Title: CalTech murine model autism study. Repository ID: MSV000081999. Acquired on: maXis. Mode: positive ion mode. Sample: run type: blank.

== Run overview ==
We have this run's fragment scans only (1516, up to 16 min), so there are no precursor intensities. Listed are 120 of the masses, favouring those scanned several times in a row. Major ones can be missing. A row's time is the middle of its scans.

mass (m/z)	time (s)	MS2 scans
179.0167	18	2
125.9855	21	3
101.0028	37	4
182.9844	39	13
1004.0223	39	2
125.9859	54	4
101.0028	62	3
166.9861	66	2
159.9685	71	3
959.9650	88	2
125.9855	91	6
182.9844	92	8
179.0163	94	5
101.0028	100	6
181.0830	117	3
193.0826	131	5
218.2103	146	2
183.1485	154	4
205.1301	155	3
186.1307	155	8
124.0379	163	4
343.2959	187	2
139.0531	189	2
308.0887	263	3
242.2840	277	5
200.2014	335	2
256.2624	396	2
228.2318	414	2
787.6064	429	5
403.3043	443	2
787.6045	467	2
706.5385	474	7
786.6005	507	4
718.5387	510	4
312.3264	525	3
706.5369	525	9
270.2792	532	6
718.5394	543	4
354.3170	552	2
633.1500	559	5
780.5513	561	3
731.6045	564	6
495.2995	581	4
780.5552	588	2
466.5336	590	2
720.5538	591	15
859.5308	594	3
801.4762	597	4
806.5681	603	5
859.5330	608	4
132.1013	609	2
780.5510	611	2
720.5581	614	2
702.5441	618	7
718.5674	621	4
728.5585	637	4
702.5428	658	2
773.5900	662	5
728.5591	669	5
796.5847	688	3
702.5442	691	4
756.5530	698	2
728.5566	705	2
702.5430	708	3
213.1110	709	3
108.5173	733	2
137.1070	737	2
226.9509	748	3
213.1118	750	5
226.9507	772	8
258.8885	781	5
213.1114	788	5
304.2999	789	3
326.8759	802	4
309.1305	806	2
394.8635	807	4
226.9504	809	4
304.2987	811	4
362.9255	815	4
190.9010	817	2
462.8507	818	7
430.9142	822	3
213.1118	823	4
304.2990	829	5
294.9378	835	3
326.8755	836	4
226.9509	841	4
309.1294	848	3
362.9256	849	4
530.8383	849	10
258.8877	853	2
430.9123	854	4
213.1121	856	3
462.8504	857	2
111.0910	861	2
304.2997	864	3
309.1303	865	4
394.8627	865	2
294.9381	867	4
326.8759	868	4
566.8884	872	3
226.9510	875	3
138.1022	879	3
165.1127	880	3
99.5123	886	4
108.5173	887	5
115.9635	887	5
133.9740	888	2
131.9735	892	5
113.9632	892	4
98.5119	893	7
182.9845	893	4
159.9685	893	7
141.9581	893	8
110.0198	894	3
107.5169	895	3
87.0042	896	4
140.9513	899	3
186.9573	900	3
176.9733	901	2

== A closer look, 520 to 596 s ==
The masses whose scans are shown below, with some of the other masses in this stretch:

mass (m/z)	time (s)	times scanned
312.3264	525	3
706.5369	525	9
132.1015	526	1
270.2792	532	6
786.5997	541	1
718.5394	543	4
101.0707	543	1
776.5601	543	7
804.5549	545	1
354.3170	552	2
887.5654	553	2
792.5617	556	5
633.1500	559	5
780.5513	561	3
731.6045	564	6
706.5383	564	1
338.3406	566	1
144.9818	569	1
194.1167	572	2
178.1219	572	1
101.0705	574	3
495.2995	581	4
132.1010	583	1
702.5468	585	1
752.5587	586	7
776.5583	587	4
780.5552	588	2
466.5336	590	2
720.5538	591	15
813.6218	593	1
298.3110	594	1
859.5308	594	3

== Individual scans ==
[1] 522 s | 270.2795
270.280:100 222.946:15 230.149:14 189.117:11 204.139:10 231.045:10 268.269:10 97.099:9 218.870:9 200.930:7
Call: Tentative composition C17H36NO+. This scan alone may not settle the call.

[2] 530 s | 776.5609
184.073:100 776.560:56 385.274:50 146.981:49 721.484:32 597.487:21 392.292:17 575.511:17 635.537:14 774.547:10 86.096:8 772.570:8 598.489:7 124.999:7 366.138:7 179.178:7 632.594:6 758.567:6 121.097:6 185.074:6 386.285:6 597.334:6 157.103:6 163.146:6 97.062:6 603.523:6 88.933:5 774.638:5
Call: Tentative composition C45H79NO7P+. This scan alone may not settle the call.
Peaks:
  m/z 776.560 C45H79NO7P+ precursor
  m/z 386.285 C28H36N+
  m/z 184.073 C5H15NO4P+
  m/z 179.178 C13H23+
  m/z 124.999 C2H6O4P+
  m/z 86.096 C5H12N+

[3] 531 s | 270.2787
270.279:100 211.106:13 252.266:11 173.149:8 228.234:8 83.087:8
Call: C17H36NO+; most likely C17H35NO as [M+H]+. No structure assigned.

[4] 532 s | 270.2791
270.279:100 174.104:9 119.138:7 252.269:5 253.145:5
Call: C17H36NO+; most likely C17H35NO as [M+H]+. No structure assigned.

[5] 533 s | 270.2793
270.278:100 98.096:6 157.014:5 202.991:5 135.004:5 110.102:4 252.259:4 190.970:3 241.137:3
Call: Tentative composition C17H36NO+.

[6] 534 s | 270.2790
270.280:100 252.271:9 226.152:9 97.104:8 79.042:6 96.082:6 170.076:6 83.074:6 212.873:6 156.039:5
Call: Tentative composition C17H36NO+.

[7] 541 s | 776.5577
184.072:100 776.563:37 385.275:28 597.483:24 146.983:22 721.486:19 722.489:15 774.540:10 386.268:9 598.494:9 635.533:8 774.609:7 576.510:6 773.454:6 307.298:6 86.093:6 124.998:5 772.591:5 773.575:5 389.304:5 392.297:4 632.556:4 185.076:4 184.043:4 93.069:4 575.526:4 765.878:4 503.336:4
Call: Tentative composition C45H79NO7P+. Likely class: Glycerophospholipids.
Peaks:
  m/z 776.563 C45H79NO7P+ precursor
  m/z 389.304 C25H41O3+
  m/z 307.298 C21H39O+
  m/z 184.072 C5H15NO4P+
  m/z 146.983 C4H4O4P+
  m/z 93.069 C7H9+

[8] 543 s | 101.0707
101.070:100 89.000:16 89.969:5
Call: Tentative composition C4H9N2O+. This scan alone may not settle the call.

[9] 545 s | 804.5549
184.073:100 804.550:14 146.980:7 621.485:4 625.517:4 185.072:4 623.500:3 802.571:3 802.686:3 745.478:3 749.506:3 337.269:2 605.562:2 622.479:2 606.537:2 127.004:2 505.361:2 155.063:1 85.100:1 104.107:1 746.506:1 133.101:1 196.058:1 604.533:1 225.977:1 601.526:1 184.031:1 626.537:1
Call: Probably PC 38:7, C46H78NO8P, as [M+H]+. This scan alone may not settle the call.
Peaks:
  m/z 804.550 C46H79NO8P+ precursor
  m/z 184.073 C5H15NO4P+

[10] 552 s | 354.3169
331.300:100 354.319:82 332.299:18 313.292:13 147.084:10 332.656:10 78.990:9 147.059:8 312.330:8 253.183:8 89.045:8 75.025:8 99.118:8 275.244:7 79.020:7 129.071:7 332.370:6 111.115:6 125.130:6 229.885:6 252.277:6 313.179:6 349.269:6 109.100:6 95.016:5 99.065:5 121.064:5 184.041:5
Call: Unknown.

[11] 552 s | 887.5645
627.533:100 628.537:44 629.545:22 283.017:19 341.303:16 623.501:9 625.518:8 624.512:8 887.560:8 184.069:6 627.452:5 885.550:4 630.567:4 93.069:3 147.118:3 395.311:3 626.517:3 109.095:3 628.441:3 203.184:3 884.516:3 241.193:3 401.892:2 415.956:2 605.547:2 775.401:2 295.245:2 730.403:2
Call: Probably PI 38:4, C47H83O13P, as [M+H]+. This scan alone may not settle the call.
Peaks:
  m/z 887.560 C47H84O13P+ precursor
  m/z 627.533 C41H71O4+
  m/z 341.303 C21H41O3+
  m/z 283.017 C15H8O4P+

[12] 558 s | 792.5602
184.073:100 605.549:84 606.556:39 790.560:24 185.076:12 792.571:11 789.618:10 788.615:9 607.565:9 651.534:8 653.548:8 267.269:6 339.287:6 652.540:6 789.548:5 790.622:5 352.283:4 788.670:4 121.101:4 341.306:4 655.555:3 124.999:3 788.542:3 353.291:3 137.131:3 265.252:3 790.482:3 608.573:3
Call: Composition C45H79NO8P+; not identified further. Likely class: Glycerophospholipids. This scan alone may not settle the call.
Peaks:
  m/z 653.548 C43H73O4+
  m/z 652.540 C39H75NO4P+
  m/z 651.534 C43H71O4+
  m/z 607.565 C39H75O4+
  m/z 605.549 C39H73O4+
  m/z 352.283 C21H38NO3+
  m/z 339.287 C21H39O3+
  m/z 267.269 C18H35O+
  m/z 184.073 C5H15NO4P+

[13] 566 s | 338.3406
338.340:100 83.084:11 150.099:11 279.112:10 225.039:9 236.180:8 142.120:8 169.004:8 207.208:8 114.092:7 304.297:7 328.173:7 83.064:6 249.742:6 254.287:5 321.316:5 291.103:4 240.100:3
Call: Tentative composition C22H44NO+.

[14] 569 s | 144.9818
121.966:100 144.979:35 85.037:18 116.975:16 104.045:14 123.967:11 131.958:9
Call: Tentative composition C2H7ClO3P+. This scan alone may not settle the call. Some main peaks are unassigned, so the spectrum may be mixed.

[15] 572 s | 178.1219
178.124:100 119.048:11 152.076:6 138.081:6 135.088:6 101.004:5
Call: Tentative composition C11H16NO+.

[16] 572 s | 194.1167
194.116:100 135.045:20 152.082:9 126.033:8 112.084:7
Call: Tentative composition C11H16NO2+.
Peaks:
  m/z 194.116 C11H16NO2+ precursor
  m/z 135.045 C8H7O2+

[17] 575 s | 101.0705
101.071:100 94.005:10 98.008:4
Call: Tentative composition C4H9N2O+. This scan alone may not settle the call.

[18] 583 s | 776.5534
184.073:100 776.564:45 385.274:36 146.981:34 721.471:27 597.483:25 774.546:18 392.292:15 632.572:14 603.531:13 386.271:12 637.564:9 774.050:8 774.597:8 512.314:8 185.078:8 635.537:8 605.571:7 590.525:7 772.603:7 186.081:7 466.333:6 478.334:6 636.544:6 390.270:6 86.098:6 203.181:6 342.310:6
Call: Tentative composition C45H79NO7P+. This scan alone may not settle the call.
Peaks:
  m/z 776.564 C45H79NO7P+ precursor
  m/z 636.544 C39H75NO3P+
  m/z 635.537 C43H71O3+
  m/z 603.531 C39H71O4+
  m/z 512.314 C27H47NO6P+
  m/z 466.333 C30H44NO3+
  m/z 386.271 C24H36NO3+
  m/z 385.274 C25H37O3+
  m/z 184.073 C5H15NO4P+
  m/z 86.098 C5H12N+

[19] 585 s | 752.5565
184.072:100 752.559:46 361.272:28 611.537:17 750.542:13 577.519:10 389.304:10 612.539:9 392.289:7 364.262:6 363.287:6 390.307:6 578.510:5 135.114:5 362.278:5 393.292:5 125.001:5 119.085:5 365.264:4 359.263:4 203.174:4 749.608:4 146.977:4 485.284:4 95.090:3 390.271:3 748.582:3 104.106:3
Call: Tentative composition C43H79NO7P+.
Peaks:
  m/z 752.559 C43H79NO7P+ precursor
  m/z 611.537 C41H71O3+
  m/z 578.510 C36H68NO4+
  m/z 577.519 C37H69O4+
  m/z 392.289 C20H43NO4P+
  m/z 389.304 C25H41O3+
  m/z 363.287 C23H39O3+
  m/z 361.272 C23H37O3+
  m/z 184.072 C5H15NO4P+
  m/z 125.001 C2H6O4P+
  m/z 119.085 C9H11+

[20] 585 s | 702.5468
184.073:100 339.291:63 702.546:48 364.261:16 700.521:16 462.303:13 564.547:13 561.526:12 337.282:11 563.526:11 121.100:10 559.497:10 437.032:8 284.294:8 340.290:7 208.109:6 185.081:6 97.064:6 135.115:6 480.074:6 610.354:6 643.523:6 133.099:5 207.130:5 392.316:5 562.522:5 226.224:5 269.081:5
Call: Composition C39H77NO7P+; not identified further. Likely class: Glycerophospholipids. This scan alone may not settle the call.
Peaks:
  m/z 702.546 C39H77NO7P+ precursor
  m/z 561.526 C37H69O3+
  m/z 392.316 C24H42NO3+
  m/z 284.294 C18H38NO+
  m/z 208.109 C8H19NO3P+
  m/z 185.081 C9H13O4+
  m/z 184.073 C5H15NO4P+
  m/z 121.100 C9H13+
  m/z 97.064 C6H9O+

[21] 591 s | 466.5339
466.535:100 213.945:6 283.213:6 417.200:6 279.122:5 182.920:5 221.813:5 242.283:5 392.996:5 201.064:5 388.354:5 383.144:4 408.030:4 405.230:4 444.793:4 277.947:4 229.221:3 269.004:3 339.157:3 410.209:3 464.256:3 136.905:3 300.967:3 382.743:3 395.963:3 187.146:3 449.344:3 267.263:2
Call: Tentative composition C32H68N+.

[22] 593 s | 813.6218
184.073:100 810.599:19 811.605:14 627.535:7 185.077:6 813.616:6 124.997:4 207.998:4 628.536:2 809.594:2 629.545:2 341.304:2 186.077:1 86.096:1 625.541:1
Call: Probably PC 38:3, C46H86NO8P, as [M+H]+. What was isolated is the M+1 isotope of that ion.

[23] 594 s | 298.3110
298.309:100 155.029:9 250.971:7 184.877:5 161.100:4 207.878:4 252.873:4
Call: Tentative composition C19H40NO+.

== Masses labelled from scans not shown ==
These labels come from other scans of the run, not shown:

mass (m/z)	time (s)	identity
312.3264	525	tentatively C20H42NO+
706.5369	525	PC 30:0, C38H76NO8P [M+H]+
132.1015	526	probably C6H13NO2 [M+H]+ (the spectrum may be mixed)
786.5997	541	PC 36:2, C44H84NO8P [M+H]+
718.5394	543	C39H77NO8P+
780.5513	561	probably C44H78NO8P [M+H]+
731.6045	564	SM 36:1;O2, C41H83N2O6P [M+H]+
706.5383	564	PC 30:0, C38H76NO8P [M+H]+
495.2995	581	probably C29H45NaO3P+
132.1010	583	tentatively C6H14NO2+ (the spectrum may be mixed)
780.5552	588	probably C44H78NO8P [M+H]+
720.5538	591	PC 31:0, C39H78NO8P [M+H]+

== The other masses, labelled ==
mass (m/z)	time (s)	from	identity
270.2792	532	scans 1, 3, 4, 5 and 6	probably C17H35NO [M+H]+
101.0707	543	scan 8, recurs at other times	tentatively C4H9N2O+ (perhaps background, or a peak's tail)
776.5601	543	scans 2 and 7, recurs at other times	tentatively C45H79NO7P+ (perhaps background, or a peak's tail)
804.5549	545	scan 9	likely PC 38:7, C46H78NO8P [M+H]+
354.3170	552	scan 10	no label
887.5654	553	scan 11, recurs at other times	likely PI 38:4, C47H83O13P [M+H]+ (perhaps background, or a peak's tail)
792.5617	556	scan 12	probably C45H79NO8P+
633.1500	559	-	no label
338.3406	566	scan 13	tentatively C22H44NO+
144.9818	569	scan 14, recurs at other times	tentatively C2H7ClO3P+ (the spectrum may be mixed) (perhaps background, or a peak's tail)
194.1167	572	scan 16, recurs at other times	tentatively C11H16NO2+ (perhaps background, or a peak's tail)
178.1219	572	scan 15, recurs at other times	tentatively C11H16NO+ (perhaps background, or a peak's tail)
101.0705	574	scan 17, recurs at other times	tentatively C4H9N2O+ (perhaps background, or a peak's tail)
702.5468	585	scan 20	probably C39H77NO7P+
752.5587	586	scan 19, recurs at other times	tentatively C43H79NO7P+ (perhaps background, or a peak's tail)
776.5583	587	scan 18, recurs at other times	tentatively C45H79NO7P+ (perhaps background, or a peak's tail)
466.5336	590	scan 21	tentatively C32H68N+
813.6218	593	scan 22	perhaps an isotope peak of C46H87NO8P+
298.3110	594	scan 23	tentatively C19H40NO+
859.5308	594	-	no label